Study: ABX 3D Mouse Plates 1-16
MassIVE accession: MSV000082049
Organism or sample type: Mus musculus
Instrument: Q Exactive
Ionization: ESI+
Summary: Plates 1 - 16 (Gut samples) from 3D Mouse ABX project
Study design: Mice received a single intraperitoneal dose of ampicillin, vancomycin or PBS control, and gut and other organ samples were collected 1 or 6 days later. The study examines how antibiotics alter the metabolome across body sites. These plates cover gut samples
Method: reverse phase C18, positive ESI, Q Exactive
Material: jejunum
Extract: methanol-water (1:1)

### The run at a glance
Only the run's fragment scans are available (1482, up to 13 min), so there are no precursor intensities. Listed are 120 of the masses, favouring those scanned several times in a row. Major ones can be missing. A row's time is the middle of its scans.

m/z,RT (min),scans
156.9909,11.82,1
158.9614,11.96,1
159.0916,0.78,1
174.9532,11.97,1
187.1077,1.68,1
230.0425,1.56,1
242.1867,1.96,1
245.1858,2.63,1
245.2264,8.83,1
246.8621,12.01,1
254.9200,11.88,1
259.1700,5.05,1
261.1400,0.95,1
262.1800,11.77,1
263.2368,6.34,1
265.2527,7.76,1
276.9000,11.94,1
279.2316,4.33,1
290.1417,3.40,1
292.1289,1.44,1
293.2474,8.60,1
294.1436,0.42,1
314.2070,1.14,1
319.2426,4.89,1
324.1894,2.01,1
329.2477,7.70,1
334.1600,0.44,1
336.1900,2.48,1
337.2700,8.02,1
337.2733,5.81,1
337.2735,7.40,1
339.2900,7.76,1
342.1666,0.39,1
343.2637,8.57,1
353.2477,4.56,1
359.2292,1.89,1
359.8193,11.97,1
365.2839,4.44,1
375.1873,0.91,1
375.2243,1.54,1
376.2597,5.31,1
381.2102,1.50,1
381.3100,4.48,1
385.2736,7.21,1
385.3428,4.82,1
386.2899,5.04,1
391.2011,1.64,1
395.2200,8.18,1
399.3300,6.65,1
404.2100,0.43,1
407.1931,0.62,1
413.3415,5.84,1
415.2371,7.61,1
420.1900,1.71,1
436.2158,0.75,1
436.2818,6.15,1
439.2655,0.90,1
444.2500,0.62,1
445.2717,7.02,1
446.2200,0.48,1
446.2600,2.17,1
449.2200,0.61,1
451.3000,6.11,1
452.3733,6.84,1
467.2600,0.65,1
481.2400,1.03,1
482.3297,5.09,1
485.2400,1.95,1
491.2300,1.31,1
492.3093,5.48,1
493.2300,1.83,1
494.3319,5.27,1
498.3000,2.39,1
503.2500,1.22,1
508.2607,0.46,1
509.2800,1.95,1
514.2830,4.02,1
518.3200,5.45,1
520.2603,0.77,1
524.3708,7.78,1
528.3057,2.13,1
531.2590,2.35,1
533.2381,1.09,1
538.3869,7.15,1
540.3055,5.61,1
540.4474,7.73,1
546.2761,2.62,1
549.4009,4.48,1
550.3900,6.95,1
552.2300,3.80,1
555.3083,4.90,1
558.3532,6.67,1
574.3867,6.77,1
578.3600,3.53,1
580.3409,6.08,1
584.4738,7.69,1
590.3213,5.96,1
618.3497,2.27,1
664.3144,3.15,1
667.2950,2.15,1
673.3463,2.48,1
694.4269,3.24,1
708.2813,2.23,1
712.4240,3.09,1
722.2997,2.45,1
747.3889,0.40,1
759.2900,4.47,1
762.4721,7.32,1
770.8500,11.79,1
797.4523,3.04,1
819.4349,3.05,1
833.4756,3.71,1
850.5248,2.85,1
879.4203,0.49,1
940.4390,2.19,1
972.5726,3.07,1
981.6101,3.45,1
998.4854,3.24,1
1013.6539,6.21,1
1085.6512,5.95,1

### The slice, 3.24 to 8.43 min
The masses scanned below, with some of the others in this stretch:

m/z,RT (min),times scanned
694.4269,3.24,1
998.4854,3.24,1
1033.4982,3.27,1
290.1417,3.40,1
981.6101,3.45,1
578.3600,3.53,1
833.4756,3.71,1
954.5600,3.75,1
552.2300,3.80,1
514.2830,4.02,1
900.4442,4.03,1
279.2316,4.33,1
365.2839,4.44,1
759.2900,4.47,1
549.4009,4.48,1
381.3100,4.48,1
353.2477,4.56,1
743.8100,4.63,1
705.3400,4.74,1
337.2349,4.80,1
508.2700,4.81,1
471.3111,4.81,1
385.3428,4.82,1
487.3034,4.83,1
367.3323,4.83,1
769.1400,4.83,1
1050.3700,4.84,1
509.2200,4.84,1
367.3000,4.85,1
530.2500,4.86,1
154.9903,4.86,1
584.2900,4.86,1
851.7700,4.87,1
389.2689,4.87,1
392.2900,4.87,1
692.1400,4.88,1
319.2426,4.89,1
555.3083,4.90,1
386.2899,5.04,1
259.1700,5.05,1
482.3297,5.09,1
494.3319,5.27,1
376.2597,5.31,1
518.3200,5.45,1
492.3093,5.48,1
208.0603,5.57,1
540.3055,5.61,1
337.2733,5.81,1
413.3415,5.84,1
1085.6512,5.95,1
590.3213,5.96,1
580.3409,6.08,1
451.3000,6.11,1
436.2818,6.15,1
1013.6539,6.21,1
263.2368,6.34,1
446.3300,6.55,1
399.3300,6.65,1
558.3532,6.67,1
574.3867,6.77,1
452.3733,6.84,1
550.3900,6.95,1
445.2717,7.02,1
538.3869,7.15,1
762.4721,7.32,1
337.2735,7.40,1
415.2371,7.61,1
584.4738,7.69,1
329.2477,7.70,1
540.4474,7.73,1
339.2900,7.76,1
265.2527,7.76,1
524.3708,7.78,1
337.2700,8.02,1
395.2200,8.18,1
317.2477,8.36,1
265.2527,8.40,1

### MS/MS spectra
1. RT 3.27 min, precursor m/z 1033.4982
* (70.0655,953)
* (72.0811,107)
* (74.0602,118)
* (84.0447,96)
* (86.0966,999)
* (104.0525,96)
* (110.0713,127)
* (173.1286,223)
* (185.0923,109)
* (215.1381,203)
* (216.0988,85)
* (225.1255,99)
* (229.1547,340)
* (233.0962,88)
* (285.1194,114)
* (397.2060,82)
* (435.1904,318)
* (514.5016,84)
By mass alone: 173.1286 C8H17N2O2+, 110.0713 C5H8N3+, 86.0966 C5H12N+, 84.0447 C4H6NO+, 74.0602 C3H8NO+, 72.0811 C4H10N+, 70.0655 C4H8N+. No formula scored well. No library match.

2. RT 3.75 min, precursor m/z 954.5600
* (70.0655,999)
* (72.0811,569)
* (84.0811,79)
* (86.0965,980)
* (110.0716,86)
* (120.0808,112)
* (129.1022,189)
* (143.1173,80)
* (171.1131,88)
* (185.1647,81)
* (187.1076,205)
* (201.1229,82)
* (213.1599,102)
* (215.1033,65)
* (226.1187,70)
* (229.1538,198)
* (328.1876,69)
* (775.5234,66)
By mass alone: 171.1131 C8H15N2O2+, 120.0808 C8H10N+, 110.0716 C5H8N3+, 86.0965 C5H12N+, 84.0811 C5H10N+, 72.0811 C4H10N+, 70.0655 C4H8N+. No formula scored well. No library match.

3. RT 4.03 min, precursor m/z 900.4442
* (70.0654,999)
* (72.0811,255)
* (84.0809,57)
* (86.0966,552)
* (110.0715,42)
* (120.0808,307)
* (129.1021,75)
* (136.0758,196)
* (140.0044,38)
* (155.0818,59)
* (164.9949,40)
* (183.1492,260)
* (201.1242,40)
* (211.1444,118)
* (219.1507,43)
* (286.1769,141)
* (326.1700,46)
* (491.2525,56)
By mass alone: 155.0818 C7H11N2O2+, 136.0758 C8H10NO+, 120.0808 C8H10N+, 86.0966 C5H12N+, 84.0809 C5H10N+, 72.0811 C4H10N+, 70.0654 C4H8N+. No formula scored well. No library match.

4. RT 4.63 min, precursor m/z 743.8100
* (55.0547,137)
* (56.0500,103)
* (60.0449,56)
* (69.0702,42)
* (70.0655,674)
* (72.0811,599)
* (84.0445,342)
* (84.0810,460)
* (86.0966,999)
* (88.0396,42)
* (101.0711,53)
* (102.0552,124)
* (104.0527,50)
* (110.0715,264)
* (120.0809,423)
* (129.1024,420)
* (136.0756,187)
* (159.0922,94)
By mass alone: 159.0922 C10H11N2+, 136.0756 C8H10NO+, 120.0809 C8H10N+, 110.0715 C5H8N3+, 102.0552 C4H8NO2+, 101.0711 C4H9N2O+, 86.0966 C5H12N+, 84.0810 C5H10N+, 84.0445 C4H6NO+, 72.0811 C4H10N+, 70.0655 C4H8N+, 60.0449 C2H6NO+, 56.0500 C3H6N+, 55.0547 C4H7+. Formula candidates: C51H103N2+, score 0.24. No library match.

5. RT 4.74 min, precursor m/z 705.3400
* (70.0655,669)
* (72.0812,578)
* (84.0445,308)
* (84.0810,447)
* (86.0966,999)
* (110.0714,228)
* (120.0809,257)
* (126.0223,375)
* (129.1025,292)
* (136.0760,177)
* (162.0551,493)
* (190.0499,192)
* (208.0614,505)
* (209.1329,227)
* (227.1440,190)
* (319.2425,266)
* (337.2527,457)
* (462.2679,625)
By mass alone: 136.0760 C8H10NO+, 120.0809 C8H10N+, 110.0714 C5H8N3+, 86.0966 C5H12N+, 84.0810 C5H10N+, 84.0445 C4H6NO+, 72.0812 C4H10N+, 70.0655 C4H8N+. No formula scored well. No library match.

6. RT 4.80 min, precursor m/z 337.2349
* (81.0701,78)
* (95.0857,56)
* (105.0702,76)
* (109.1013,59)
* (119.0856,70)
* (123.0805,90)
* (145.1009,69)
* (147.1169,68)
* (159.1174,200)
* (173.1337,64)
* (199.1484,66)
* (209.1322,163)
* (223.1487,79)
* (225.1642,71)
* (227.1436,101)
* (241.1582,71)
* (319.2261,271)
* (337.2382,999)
By mass alone: 123.0805 C8H11O+, 119.0856 C9H11+, 109.1013 C8H13+, 105.0702 C8H9+, 95.0857 C7H11+, 81.0701 C6H9+. No formula scored well. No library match.

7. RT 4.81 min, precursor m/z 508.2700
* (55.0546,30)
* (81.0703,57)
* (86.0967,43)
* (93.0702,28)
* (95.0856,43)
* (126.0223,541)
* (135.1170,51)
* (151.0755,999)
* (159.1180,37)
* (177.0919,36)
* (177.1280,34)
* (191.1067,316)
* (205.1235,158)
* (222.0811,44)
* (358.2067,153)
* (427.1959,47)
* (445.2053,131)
By mass alone: 135.1170 C10H15+, 81.0703 C6H9+. No formula scored well. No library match.

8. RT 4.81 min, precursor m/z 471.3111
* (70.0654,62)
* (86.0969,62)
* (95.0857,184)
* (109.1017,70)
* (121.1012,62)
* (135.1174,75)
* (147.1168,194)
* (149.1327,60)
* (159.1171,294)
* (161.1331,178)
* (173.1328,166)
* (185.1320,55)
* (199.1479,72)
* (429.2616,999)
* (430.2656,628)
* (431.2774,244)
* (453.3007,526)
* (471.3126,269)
Ion formula probably C29H43O5+. A better scan would help confirm this.

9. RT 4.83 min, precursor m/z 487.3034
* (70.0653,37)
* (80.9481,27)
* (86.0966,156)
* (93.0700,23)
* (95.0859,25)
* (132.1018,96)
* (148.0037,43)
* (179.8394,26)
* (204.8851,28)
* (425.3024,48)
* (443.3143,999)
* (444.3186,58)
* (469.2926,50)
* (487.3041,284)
Mass differences fit CO2 to 443.3143. By mass alone: 132.1018 C6H14NO2+, 86.0966 C5H12N+. No formula scored well. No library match.

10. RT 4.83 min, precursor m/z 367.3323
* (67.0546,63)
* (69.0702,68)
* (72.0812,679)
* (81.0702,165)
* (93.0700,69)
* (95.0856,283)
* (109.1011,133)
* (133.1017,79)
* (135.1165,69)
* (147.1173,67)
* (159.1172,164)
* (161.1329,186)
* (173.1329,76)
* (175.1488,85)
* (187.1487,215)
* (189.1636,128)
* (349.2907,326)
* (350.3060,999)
Mass differences fit NH3 to 350.3060. By mass alone: 161.1329 C12H17+, 159.1172 C12H15+, 147.1173 C11H15+, 135.1165 C10H15+, 133.1017 C10H13+, 109.1011 C8H13+, 95.0856 C7H11+, 93.0700 C7H9+, 81.0702 C6H9+, 72.0812 C4H10N+, 69.0702 C5H9+, 67.0546 C5H7+. No formula scored well. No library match.

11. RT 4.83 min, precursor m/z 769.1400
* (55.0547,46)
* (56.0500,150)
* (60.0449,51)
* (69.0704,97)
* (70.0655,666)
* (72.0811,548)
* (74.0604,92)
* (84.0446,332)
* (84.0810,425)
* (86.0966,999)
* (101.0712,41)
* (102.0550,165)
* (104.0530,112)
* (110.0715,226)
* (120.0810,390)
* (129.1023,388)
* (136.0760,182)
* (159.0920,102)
By mass alone: 159.0920 C10H11N2+, 136.0760 C8H10NO+, 120.0810 C8H10N+, 110.0715 C5H8N3+, 102.0550 C4H8NO2+, 86.0966 C5H12N+, 84.0810 C5H10N+, 84.0446 C4H6NO+, 74.0604 C3H8NO+, 72.0811 C4H10N+, 70.0655 C4H8N+, 69.0704 C5H9+, 60.0449 C2H6NO+, 56.0500 C3H6N+. No formula scored well. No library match.

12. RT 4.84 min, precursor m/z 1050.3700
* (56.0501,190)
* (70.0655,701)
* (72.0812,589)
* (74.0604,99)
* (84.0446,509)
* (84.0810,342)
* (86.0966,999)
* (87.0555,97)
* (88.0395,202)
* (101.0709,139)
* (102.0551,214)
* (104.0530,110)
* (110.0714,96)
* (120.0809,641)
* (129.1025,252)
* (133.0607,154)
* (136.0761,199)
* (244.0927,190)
By mass alone: 136.0761 C8H10NO+, 120.0809 C8H10N+, 110.0714 C5H8N3+, 102.0551 C4H8NO2+, 101.0709 C4H9N2O+, 88.0395 C3H6NO2+, 87.0555 C3H7N2O+, 86.0966 C5H12N+, 84.0810 C5H10N+, 84.0446 C4H6NO+, 74.0604 C3H8NO+, 72.0812 C4H10N+, 70.0655 C4H8N+, 56.0501 C3H6N+. No formula scored well. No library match.

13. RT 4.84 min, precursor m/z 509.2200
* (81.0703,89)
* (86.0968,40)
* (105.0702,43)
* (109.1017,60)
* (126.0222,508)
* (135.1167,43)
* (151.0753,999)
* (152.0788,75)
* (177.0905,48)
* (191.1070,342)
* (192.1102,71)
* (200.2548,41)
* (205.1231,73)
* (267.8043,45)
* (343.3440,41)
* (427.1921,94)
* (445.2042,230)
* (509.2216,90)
Mass differences fit CH2O2 + H2O to 445.2042. By mass alone: 109.1017 C8H13+, 81.0703 C6H9+. No formula scored well. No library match.

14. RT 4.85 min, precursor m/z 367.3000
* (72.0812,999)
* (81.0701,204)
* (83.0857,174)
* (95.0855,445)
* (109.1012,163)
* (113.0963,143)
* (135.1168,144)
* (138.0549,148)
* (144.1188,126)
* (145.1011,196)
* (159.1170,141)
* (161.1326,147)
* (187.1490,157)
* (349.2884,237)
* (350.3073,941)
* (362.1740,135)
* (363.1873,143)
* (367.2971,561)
By mass alone: 161.1326 C12H17+, 159.1170 C12H15+, 145.1011 C11H13+, 138.0549 C7H8NO2+, 135.1168 C10H15+, 113.0963 C7H13O+, 109.1012 C8H13+, 95.0855 C7H11+, 83.0857 C6H11+, 81.0701 C6H9+, 72.0812 C4H10N+. No formula scored well. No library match.

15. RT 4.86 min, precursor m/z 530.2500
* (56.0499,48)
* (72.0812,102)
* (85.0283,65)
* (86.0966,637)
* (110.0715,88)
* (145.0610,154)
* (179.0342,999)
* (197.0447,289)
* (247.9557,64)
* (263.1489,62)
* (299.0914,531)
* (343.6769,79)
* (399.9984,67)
By mass alone: 145.0610 C5H9N2O3+, 110.0715 C5H8N3+, 86.0966 C5H12N+, 85.0283 C4H5O2+, 72.0812 C4H10N+. Formula candidates: C27H36N3O8+, score 0.41. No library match.

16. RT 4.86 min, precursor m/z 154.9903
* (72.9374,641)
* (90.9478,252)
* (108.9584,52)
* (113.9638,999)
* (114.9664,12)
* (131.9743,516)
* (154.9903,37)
Reads as inorganic or metal-containing ion. (p = 0.80)

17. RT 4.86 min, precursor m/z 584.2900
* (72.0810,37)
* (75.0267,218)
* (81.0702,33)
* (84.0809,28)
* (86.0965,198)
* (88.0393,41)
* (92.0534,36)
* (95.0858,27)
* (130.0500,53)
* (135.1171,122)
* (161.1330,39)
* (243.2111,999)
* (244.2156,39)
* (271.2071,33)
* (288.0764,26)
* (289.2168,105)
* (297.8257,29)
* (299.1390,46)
By mass alone: 135.1171 C10H15+, 130.0500 C5H8NO3+, 86.0965 C5H12N+. No formula scored well. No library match.

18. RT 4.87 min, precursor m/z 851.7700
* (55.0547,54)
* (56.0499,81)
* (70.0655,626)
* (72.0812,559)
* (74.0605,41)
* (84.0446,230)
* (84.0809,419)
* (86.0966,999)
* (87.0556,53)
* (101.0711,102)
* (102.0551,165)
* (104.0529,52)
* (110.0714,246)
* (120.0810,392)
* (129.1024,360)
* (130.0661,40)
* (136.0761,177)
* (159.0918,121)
By mass alone: 159.0918 C10H11N2+, 136.0761 C8H10NO+, 120.0810 C8H10N+, 110.0714 C5H8N3+, 102.0551 C4H8NO2+, 101.0711 C4H9N2O+, 87.0556 C3H7N2O+, 86.0966 C5H12N+, 84.0809 C5H10N+, 84.0446 C4H6NO+, 72.0812 C4H10N+, 70.0655 C4H8N+, 56.0499 C3H6N+, 55.0547 C4H7+. No formula scored well. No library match.

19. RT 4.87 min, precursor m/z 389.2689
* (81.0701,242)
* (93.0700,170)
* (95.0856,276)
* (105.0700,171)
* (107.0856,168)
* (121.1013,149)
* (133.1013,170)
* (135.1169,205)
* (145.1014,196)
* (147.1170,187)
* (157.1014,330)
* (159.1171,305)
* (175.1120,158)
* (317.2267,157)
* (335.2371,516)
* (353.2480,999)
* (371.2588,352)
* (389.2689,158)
C24H37O4+; most likely C24H40O6 as [M+H-2H2O]+. No structure assigned. (p = 0.82). Likely class: Steroids and steroid derivatives.
Annotated peaks:
  389.2689 = C24H37O4+ (precursor)
  371.2588 = C24H35O3+ loss of H2O
  353.2480 = C24H33O2+ loss of 2 H2O
  335.2371 = C24H31O+ loss of 3 H2O
  317.2267 = C24H29+
  175.1120 = C12H15O+
  159.1171 = C12H15+
  157.1014 = C12H13+
  147.1170 = C11H15+
  145.1014 = C11H13+
  135.1169 = C10H15+
  133.1013 = C10H13+
  121.1013 = C9H13+
  107.0856 = C8H11+
  105.0700 = C8H9+
  95.0856 = C7H11+
  93.0700 = C7H9+
  81.0701 = C6H9+
Possible structures (probability):
  3beta,7alpha,12alpha-Trihydroxychol-5-en-24-oic Acid, CC(CCC(=O)O)C1CCC2C3C(O)C=C4CC(O)CCC4(C)C3CC(O)C12C as [M+H-H2O]+: 0.11
  CC(CCC(=O)O)C1CCC2C3C(O)C(O)C4CC(O)CCC4(C)C3CC(O)C12C as [M+H-2H2O]+: 0.05
  CC(CCC(=O)O)C1CCC2C3C(=O)C(O)C4CC(O)CCC4(C)C3CCC12C as [M+H-H2O]+: 0.04
  something else: 0.80

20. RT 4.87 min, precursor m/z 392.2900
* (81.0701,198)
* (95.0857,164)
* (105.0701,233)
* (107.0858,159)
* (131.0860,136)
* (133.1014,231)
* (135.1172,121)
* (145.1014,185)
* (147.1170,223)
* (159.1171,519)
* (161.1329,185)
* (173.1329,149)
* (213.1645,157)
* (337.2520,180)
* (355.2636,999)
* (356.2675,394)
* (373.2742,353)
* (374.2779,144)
By mass alone: 173.1329 C13H17+, 161.1329 C12H17+, 159.1171 C12H15+, 147.1170 C11H15+, 145.1014 C11H13+, 135.1172 C10H15+, 133.1014 C10H13+, 131.0860 C10H11+, 107.0858 C8H11+, 105.0701 C8H9+, 95.0857 C7H11+, 81.0701 C6H9+. No formula scored well. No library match.

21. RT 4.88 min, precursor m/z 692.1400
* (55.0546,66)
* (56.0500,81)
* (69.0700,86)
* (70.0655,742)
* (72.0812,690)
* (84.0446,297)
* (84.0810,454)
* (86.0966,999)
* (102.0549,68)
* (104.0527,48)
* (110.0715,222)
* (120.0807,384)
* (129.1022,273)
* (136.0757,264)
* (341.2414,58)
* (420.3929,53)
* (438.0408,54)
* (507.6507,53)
By mass alone: 136.0757 C8H10NO+, 120.0807 C8H10N+, 110.0715 C5H8N3+, 102.0549 C4H8NO2+, 86.0966 C5H12N+, 84.0810 C5H10N+, 84.0446 C4H6NO+, 72.0812 C4H10N+, 70.0655 C4H8N+, 69.0700 C5H9+, 56.0500 C3H6N+, 55.0546 C4H7+. No formula scored well. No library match.

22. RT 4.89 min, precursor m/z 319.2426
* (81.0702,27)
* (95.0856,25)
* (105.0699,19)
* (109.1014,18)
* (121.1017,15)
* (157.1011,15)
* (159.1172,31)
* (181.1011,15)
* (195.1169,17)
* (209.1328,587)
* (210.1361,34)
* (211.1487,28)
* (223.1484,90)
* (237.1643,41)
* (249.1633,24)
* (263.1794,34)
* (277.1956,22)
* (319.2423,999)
Ion formula probably C24H31+. A better scan would help confirm this. (p = 0.61).
Annotated peaks:
  319.2423 = C24H31+ (precursor)
  263.1794 = C20H23+ loss of C4H8
  249.1633 = C19H21+ loss of C5H10
  237.1643 = C18H21+ loss of C6H10
  223.1484 = C17H19+ loss of C7H12
  211.1487 = C16H19+ loss of C8H12
  209.1328 = C16H17+ loss of C8H14
  159.1172 = C12H15+ loss of C12H16
  95.0856 = C7H11+
  81.0702 = C6H9+

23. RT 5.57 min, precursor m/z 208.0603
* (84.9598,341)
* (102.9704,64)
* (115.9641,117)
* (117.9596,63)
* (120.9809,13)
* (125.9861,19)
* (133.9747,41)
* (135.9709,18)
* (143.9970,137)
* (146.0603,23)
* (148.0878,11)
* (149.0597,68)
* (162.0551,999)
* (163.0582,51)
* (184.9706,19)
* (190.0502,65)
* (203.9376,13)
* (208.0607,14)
C10H10NO4+; most likely C10H9NO4 as [M+H]+. No structure assigned. A better scan would help confirm this. (p = 0.89).
Annotated peaks:
  208.0607 = C10H10NO4+ (precursor)
  190.0502 = C10H8NO3+ loss of H2O
  162.0551 = C9H8NO2+ loss of CH2O2
  149.0597 = C9H9O2+ loss of CHNO2
Possible structures for C10H9NO4 [M+H]+ (probability):
  2-(6-hydroxy-2-oxo-1,3-dihydroindol-3-yl)acetic acid, O=C(O)CC1C(=O)Nc2cc(O)ccc21: 0.08
  2-(7-hydroxy-2-oxo-1,3-dihydroindol-3-yl)acetic acid, O=C(O)CC1C(=O)Nc2c(O)cccc21: 0.05
  2-(5-hydroxy-2-oxo-1,3-dihydroindol-3-yl)acetic acid, O=C(O)CC1C(=O)Nc2ccc(O)cc21 (in silico): 0.04
  2-(5,6-dihydroxy-1H-indol-3-yl)acetic acid, O=C(O)Cc1c[nH]c2cc(O)c(O)cc12: 0.03
  something else: 0.80

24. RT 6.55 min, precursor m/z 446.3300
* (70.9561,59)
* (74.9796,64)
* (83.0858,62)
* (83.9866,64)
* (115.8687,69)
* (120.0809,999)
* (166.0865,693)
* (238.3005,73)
By mass alone: 120.0809 C8H10N+, 83.0858 C6H11+. Formula candidates: C24H48NO4S+, score 0.38. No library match.

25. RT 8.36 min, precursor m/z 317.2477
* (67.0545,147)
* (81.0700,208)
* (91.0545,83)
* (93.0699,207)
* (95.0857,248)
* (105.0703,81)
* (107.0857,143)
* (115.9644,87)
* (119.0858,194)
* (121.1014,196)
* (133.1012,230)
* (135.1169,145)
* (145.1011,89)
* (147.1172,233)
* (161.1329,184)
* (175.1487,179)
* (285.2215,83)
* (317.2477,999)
The ion is C21H33O2+. (p = 1.00).
Annotated peaks:
  317.2477 = C21H33O2+ (precursor)
  285.2215 = C20H29O+ loss of CH4O
  175.1487 = C13H19+ loss of C8H14O2
  161.1329 = C12H17+ loss of C9H16O2
  147.1172 = C11H15+ loss of C10H18O2
  145.1011 = C11H13+ loss of C10H20O2
  135.1169 = C10H15+ loss of C11H18O2
  133.1012 = C10H13+ loss of C11H20O2
  121.1014 = C9H13+ loss of C12H20O2
  119.0858 = C9H11+ loss of C12H22O2
  107.0857 = C8H11+
  105.0703 = C8H9+
  95.0857 = C7H11+
  93.0699 = C7H9+
  91.0545 = C7H7+
  81.0700 = C6H9+
  67.0545 = C5H7+

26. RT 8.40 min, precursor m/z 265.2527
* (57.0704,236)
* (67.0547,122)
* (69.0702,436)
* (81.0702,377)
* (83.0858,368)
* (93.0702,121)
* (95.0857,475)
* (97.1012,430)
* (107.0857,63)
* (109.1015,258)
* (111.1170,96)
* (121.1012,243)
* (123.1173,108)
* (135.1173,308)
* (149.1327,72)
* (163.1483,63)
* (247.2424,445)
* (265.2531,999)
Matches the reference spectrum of FA 18:1: C18H34O2, ion [M+H-H2O]+. Double-bond position and branching are not determined.
Annotated peaks:
  265.2531 = C18H33O+ (precursor)
  247.2424 = C18H31+ loss of H2O
  163.1483 = C12H19+ loss of C6H14O
  149.1327 = C11H17+ loss of C7H16O
  135.1173 = C10H15+ loss of C8H18O
  123.1173 = C9H15+ loss of C9H18O
  121.1012 = C9H13+ loss of C9H20O
  111.1170 = C8H15+ loss of C10H18O
  109.1015 = C8H13+ loss of C10H20O
  107.0857 = C8H11+ loss of C10H22O
  97.1012 = C7H13+ loss of C11H20O
  95.0857 = C7H11+ loss of C11H22O
  93.0702 = C7H9+ loss of C11H24O
  83.0858 = C6H11+ loss of C12H22O
  81.0702 = C6H9+ loss of C12H24O
  69.0702 = C5H9+ loss of C13H24O
  67.0547 = C5H7+ loss of C13H26O
  57.0704 = C4H9+

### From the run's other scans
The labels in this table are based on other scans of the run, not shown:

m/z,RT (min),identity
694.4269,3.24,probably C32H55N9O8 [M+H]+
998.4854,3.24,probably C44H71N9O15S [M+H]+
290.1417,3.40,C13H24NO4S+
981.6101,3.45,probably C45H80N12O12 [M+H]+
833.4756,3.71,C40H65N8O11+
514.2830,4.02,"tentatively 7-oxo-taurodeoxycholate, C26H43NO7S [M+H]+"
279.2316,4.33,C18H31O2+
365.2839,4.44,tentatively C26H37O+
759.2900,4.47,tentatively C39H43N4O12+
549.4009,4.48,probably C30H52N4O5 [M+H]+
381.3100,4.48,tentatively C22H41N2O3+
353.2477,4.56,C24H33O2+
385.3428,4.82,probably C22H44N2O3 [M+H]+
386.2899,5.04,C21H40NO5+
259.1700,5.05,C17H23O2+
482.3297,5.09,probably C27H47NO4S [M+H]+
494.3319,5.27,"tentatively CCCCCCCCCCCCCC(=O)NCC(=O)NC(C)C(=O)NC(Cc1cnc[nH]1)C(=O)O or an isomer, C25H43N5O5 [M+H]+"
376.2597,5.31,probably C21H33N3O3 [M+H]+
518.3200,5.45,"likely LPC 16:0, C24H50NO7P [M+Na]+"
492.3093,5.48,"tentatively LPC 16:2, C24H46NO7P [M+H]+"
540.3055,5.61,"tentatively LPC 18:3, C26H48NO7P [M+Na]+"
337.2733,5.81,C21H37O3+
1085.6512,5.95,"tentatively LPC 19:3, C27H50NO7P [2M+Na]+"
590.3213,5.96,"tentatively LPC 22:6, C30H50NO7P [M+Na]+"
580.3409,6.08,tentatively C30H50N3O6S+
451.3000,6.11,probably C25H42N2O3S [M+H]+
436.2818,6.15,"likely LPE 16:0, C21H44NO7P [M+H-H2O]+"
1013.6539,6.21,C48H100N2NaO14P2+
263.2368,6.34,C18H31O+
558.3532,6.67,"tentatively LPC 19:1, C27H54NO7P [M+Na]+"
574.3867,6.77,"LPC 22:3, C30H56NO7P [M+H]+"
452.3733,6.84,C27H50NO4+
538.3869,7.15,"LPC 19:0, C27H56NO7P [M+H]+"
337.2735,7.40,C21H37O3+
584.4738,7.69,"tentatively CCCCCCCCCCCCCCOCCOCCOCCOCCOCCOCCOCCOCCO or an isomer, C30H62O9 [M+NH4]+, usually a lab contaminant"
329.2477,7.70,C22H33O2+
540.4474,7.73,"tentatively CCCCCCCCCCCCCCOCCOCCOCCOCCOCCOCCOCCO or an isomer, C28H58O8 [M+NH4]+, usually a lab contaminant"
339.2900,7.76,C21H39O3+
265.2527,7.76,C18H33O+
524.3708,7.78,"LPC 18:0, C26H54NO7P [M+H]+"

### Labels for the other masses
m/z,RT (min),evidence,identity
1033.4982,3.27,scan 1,unassigned
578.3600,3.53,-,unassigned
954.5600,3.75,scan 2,unassigned
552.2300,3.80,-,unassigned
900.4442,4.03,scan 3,unassigned
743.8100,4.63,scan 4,unassigned
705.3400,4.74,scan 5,unassigned
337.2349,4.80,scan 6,unassigned
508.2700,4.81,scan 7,unassigned
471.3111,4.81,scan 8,tentatively C29H43O5+
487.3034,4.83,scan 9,unassigned
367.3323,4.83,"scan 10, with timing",probably [M+H-H2O]+ of the molecule that gives 385.3428 (C22H44N2O3)
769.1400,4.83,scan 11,unassigned
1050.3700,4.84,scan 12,unassigned
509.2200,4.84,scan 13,unassigned
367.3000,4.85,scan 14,unassigned
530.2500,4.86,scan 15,unassigned
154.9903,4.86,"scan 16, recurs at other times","probably an inorganic or metal-containing ion (perhaps background, or a peak's tail)"
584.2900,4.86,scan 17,unassigned
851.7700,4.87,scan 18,unassigned
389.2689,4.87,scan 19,probably C24H40O6 [M+H-2H2O]+
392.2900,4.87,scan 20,unassigned
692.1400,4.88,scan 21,unassigned
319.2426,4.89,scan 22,tentatively C24H31+
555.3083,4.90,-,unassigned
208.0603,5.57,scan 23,probably C10H9NO4 [M+H]+
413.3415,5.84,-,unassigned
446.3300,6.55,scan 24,unassigned
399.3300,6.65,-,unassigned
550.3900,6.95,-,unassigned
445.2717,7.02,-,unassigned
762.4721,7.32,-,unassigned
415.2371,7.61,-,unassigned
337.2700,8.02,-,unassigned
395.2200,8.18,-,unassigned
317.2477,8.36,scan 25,C21H33O2+
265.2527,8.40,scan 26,"putatively FA 18:1, C18H34O2 [M+H-H2O]+"

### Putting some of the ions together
- At 4.82 min, 2 masses probably come from one molecule, C22H44N2O3: 385.3428 [M+H]+ and 367.3323 [M+H-H2O]+.